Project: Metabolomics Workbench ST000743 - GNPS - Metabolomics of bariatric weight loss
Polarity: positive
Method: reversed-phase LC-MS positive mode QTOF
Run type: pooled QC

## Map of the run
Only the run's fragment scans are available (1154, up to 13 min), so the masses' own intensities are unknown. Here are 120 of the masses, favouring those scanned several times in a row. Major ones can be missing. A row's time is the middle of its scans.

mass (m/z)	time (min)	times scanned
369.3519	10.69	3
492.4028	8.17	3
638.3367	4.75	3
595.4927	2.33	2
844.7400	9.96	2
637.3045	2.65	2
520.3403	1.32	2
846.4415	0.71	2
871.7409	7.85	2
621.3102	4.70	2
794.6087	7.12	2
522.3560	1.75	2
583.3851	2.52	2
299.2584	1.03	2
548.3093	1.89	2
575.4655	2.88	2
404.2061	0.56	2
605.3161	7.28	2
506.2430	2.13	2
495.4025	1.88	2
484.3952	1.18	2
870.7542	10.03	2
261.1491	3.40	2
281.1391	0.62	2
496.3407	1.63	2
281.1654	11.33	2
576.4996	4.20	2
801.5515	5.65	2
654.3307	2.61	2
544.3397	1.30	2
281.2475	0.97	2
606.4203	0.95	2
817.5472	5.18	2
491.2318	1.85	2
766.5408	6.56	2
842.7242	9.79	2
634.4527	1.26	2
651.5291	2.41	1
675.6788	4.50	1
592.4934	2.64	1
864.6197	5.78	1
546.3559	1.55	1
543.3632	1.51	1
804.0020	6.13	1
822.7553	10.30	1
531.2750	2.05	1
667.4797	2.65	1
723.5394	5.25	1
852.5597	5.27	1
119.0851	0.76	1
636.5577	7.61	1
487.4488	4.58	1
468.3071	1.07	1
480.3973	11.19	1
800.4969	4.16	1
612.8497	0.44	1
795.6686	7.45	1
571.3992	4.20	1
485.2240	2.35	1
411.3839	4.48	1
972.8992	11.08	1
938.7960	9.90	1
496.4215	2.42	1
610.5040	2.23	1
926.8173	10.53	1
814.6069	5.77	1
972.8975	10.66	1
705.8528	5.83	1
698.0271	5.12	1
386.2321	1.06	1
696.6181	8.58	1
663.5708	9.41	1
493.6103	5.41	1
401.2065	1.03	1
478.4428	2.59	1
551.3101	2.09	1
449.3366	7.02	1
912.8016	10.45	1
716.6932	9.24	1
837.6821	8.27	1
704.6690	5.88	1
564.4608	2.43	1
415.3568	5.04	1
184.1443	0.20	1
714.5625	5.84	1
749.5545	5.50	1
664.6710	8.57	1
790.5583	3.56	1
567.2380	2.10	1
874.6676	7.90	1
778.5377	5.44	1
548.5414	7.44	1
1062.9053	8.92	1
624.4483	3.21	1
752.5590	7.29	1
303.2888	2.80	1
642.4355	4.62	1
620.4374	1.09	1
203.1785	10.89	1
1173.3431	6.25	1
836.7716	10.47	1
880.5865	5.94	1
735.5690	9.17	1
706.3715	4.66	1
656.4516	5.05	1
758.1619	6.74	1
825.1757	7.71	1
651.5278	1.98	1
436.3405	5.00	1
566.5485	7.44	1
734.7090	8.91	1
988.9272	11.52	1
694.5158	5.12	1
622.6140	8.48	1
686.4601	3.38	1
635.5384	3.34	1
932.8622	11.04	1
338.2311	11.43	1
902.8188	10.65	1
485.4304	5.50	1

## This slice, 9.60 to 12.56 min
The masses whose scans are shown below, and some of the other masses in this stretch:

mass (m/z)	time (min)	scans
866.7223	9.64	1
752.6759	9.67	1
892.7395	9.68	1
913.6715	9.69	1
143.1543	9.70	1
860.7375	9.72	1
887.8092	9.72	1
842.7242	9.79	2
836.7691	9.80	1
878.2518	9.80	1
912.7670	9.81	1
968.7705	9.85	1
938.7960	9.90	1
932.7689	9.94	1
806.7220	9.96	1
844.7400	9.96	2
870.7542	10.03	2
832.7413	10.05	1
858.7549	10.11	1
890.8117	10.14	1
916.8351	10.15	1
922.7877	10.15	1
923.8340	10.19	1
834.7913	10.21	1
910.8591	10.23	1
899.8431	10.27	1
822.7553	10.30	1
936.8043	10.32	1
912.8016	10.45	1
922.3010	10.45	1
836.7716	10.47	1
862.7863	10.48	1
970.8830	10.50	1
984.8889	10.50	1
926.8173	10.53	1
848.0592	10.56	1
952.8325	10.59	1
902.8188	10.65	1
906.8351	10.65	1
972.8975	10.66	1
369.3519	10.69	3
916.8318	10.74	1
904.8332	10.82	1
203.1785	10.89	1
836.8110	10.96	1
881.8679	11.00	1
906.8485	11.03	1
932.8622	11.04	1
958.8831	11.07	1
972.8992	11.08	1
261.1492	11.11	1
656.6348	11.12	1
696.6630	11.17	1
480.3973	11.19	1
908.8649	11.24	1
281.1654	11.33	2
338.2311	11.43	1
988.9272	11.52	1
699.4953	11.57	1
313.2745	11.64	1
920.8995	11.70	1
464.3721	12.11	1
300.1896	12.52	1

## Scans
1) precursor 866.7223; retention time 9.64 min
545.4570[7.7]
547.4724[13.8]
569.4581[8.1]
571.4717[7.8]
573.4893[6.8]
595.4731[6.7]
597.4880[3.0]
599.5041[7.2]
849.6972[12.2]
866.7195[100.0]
Composition C55H96NO6+; not identified further.
Fragment ions: 545.4570 C35H61O4+ | 547.4724 C35H63O4+ | 569.4581 C37H61O4+ | 571.4717 C37H63O4+ | 595.4731 C39H63O4+ | 597.4880 C39H65O4+ | 599.5041 C39H67O4+ | 849.6972 C55H93O6+ (NH3 lost) | 866.7195 C55H96NO6+ (precursor)

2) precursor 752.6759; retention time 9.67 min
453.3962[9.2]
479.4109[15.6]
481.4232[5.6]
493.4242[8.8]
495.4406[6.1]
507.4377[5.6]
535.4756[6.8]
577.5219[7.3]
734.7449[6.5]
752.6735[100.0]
Composition C46H90NO6+; not identified further.
Fragment ions: 479.4109 C30H55O4+ | 481.4232 C30H57O4+ | 493.4242 C31H57O4+ | 495.4406 C31H59O4+ | 507.4377 C32H59O4+ | 752.6735 C46H90NO6+ (precursor)

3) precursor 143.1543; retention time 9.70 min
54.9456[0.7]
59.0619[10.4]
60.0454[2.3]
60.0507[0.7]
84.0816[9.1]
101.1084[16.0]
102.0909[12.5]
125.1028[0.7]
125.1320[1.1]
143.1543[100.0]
Best ion formula, uncertain: C8H19N2+. This ion alone may not settle the call.

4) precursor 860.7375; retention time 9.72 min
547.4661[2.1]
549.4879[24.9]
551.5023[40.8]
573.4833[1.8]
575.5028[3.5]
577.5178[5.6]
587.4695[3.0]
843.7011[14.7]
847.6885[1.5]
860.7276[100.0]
C53H98NO7+; most likely C53H94O7 as [M+NH4]+. No structure assigned.
Fragment ions: 549.4879 C35H65O4+ | 551.5023 C35H67O4+ | 573.4833 C37H65O4+ | 575.5028 C37H67O4+ | 577.5178 C37H69O4+ | 843.7011 C53H95O7+ (NH3 lost) | 860.7276 C53H98NO7+ (precursor)

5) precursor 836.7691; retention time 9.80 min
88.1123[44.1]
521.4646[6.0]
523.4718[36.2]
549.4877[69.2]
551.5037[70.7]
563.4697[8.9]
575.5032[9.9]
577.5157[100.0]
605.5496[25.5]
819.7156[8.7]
Composition C52H102NO6+; not identified further.
Fragment ions: 523.4718 C33H63O4+ | 549.4877 C35H65O4+ | 551.5037 C35H67O4+ | 577.5157 C37H69O4+ | 605.5496 C39H73O4+

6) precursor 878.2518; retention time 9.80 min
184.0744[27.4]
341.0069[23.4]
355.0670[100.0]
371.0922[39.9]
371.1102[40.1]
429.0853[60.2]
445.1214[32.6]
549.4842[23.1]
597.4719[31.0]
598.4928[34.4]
Likely siloxane background ion. A better scan would help confirm this.

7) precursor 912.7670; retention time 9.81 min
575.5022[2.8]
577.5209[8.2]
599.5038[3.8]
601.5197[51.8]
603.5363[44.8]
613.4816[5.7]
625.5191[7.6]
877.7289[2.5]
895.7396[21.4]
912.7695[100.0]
Composition C57H102NO7+; not identified further. Likely class: Glycerolipids.
Fragment ions: 575.5022 C37H67O4+ | 599.5038 C39H67O4+ | 601.5197 C39H69O4+ | 613.4816 C39H65O5+ | 625.5191 C41H69O4+ | 877.7289 C57H97O6+ (H2O + NH3 lost) | 895.7396 C57H99O7+ (NH3 lost) | 912.7695 C57H102NO7+ (precursor)

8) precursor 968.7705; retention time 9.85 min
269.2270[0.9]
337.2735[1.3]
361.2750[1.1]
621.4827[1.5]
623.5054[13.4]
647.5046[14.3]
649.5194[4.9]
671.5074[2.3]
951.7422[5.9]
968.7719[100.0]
Composition C63H102NO6+; not identified further.
Fragment ions: 269.2270 C20H29+ | 337.2735 C21H37O3+ | 621.4827 C41H65O4+ | 649.5194 C43H69O4+ | 671.5074 C41H69NO6+• | 951.7422 C63H99O6+ (NH3 lost) | 968.7719 C63H102NO6+ (precursor)

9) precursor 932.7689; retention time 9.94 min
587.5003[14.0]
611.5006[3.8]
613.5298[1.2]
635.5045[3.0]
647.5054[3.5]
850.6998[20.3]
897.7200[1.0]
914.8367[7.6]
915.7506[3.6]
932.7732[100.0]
C60H102NO6+; most likely C60H98O6 as [M+NH4]+. No structure assigned.
Fragment ions: 587.5003 C38H67O4+ | 611.5006 C40H67O4+ | 613.5298 C44H69O+ | 635.5045 C42H67O4+ | 647.5054 C43H67O4+ | 850.6998 C55H94O6+• | 932.7732 C60H102NO6+ (precursor)

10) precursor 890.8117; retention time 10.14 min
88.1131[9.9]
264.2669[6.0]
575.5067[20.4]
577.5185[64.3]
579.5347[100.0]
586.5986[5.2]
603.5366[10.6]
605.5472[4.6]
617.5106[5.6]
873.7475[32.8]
C56H108NO6+; most likely C56H104O6 as [M+NH4]+. No structure assigned. A better scan would help confirm this.
Fragment ions: 264.2669 C18H34N+ | 577.5185 C37H69O4+ | 579.5347 C37H71O4+ | 603.5366 C39H71O4+ | 605.5472 C39H73O4+

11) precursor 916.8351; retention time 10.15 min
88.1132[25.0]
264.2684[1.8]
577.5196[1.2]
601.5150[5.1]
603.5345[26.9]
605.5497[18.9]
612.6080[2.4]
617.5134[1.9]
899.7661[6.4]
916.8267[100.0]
C58H110NO6+; most likely C58H106O6 as [M+NH4]+. No structure assigned. Likely class: Glycerolipids.
Fragment ions: 264.2684 C18H34N+ | 577.5196 C37H69O4+ | 601.5150 C39H69O4+ | 603.5345 C39H71O4+ | 605.5497 C39H73O4+ | 612.6080 C42H78NO+ | 617.5134 C39H69O5+ | 916.8267 C58H110NO6+ (precursor)

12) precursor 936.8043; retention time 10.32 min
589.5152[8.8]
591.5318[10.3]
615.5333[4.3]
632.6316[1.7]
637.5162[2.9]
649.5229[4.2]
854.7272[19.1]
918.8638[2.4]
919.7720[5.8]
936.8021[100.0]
Composition C60H106NO6+; not identified further. Likely class: Glycerolipids.
Fragment ions: 589.5152 C38H69O4+ | 591.5318 C38H71O4+ | 615.5333 C40H71O4+ | 632.6316 C42H82NO2+ | 637.5162 C42H69O4+ | 649.5229 C39H71NO6+• | 919.7720 C60H103O6+ (NH3 lost) | 936.8021 C60H106NO6+ (precursor)

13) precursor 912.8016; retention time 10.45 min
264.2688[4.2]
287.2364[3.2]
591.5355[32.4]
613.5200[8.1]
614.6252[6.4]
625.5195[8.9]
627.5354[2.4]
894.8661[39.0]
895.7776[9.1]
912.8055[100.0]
Level 3: TG 55:5 | C58H102O6 | [M+NH4]+.
Fragment ions: 264.2688 C18H34N+ | 287.2364 C20H31O+ | 591.5355 C38H71O4+ | 613.5200 C40H69O4+ | 614.6252 C42H80NO+ | 625.5195 C41H69O4+ | 627.5354 C41H71O4+ | 895.7776 C58H103O6+ (NH3 lost) | 912.8055 C58H106NO6+ (precursor)

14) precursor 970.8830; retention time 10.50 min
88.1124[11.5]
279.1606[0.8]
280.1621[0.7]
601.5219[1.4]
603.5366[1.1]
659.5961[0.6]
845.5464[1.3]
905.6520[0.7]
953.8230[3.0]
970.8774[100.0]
Best ion formula, uncertain: C62H116NO6+.
Fragment ions: 603.5366 C39H71O4+ | 659.5961 C43H79O4+ | 970.8774 C62H116NO6+ (precursor)

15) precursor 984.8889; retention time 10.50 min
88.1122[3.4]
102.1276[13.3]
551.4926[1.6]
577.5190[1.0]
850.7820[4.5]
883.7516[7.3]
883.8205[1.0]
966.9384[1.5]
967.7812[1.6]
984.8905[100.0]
Best ion formula, uncertain: C63H118NO6+.
Fragment ions: 577.5190 C37H69O4+ | 850.7820 C53H104NO6+ (C10H14 lost) | 883.8205 C62H107O2+ | 984.8905 C63H118NO6+ (precursor)

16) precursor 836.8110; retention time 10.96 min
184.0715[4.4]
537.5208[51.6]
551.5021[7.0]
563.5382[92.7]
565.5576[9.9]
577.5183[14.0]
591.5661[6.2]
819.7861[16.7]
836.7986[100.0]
Best ion formula, uncertain: C53H106NO5+.
Fragment ions: 537.5208 C35H69O3+ | 551.5021 C35H67O4+ | 563.5382 C37H71O3+ | 565.5576 C37H73O3+ | 836.7986 C53H106NO5+ (precursor)

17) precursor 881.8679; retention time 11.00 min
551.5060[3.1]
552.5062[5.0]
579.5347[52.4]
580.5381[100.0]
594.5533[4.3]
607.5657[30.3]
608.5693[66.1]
Best ion formula, uncertain: C55H113N2O5+. This ion alone may not settle the call.

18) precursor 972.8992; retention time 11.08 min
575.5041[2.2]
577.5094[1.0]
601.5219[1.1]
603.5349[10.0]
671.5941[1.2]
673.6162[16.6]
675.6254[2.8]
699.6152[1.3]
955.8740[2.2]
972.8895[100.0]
Composition C62H118NO6+; not identified further. Likely class: Glycerolipids.
Fragment ions: 575.5041 C37H67O4+ | 603.5349 C39H71O4+ | 671.5941 C44H79O4+ | 675.6254 C44H83O4+ | 972.8895 C62H118NO6+ (precursor)

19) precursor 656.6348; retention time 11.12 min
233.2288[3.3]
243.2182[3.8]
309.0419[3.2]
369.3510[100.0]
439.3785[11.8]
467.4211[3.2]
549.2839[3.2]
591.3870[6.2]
CE 17:0, C44H78O2, [M+NH4]+; cholesteryl ester by its class-specific fragments.
Fragment ions: 369.3510 C27H45+

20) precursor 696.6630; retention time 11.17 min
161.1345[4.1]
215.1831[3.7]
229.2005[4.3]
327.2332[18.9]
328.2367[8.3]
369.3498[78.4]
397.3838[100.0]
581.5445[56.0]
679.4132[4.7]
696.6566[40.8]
CE 20:1, C47H82O2, [M+NH4]+; cholesteryl ester by its class-specific fragments.
Fragment ions: 327.2332 C22H31O2+ | 369.3498 C27H45+ | 397.3838 C29H49+ | 696.6566 C47H86NO2+ (precursor)

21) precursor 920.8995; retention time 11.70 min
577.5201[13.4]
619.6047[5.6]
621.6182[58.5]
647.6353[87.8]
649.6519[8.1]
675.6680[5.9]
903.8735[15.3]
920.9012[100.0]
Best ion formula, uncertain: C59H118NO5+.
Fragment ions: 619.6047 C41H79O3+ | 621.6182 C41H81O3+ | 647.6353 C43H83O3+ | 649.6519 C43H85O3+ | 903.8735 C59H115O5+ (NH3 lost) | 920.9012 C59H118NO5+ (precursor)

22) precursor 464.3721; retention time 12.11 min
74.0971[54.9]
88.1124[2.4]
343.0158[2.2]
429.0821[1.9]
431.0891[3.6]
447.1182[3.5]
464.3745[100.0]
Best ion formula, uncertain: C28H50NO4+. Likely class: Steroids and steroid derivatives.
Fragment ions: 74.0971 C4H12N+ | 88.1124 C5H14N+ | 464.3745 C28H50NO4+ (precursor)

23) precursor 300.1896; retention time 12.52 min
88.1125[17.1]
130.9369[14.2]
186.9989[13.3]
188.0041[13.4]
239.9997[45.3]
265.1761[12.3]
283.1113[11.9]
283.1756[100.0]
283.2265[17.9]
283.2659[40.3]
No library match. No formula scored well. Fragments with one fitting formula: 88.1125 C5H14N+.

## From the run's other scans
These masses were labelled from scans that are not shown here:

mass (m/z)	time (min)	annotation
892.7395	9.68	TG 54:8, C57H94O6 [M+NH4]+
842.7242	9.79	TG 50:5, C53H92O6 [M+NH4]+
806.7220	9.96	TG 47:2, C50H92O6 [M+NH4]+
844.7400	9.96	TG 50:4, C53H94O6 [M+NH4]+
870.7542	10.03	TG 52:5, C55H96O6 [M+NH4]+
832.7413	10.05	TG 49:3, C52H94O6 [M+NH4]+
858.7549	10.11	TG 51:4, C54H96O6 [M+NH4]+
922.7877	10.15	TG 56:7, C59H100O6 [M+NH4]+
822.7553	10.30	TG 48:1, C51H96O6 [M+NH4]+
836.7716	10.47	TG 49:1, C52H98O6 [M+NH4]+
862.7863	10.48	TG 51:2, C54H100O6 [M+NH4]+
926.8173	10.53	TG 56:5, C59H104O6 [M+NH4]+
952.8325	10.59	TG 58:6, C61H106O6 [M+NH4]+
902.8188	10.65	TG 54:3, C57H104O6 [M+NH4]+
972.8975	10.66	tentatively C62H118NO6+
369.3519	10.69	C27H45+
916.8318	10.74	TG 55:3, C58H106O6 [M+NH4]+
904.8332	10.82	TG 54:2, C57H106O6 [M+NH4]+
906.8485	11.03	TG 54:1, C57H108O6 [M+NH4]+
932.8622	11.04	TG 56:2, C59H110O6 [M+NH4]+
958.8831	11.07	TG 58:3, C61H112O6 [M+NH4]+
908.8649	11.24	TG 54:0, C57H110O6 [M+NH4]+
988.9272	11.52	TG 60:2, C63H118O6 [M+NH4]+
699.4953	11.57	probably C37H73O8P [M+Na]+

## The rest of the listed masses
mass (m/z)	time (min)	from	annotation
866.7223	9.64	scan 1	C55H96NO6+
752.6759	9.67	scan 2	C46H90NO6+
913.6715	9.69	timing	probably [M+K]+ of the molecule that gives 892.7395 (TG 54:8)
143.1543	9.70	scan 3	tentatively C8H19N2+
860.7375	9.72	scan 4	probably C53H94O7 [M+NH4]+
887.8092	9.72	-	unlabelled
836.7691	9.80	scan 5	C52H102NO6+
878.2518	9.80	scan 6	probably a siloxane background ion
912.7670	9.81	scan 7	C57H102NO7+
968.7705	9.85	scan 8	C63H102NO6+
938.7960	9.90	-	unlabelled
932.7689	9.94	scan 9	probably C60H98O6 [M+NH4]+
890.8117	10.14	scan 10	probably C56H104O6 [M+NH4]+
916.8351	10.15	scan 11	probably C58H106O6 [M+NH4]+
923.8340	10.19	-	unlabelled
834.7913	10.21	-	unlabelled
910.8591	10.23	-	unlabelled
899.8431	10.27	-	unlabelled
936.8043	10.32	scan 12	C60H106NO6+
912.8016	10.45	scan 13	TG 55:5, C58H102O6 [M+NH4]+
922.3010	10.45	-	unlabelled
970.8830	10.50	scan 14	tentatively C62H116NO6+
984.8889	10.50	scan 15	tentatively C63H118NO6+
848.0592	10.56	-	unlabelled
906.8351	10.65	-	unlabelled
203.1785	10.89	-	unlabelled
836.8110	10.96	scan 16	tentatively C53H106NO5+
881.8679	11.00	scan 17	tentatively C55H113N2O5+
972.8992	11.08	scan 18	C62H118NO6+
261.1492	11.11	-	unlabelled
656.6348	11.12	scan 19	CE 17:0, C44H78O2 [M+NH4]+
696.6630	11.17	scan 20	CE 20:1, C47H82O2 [M+NH4]+
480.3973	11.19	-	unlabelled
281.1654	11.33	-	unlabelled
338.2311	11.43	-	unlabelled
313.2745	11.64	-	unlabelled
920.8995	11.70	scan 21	tentatively C59H118NO5+
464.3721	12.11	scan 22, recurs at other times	tentatively C28H50NO4+ (perhaps background, or a peak's tail)
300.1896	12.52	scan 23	unlabelled

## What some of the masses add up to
- At 9.68 min, 2 masses probably come from one molecule, TG 54:8 (C57H94O6): 892.7395 [M+NH4]+ and 913.6715 [M+K]+.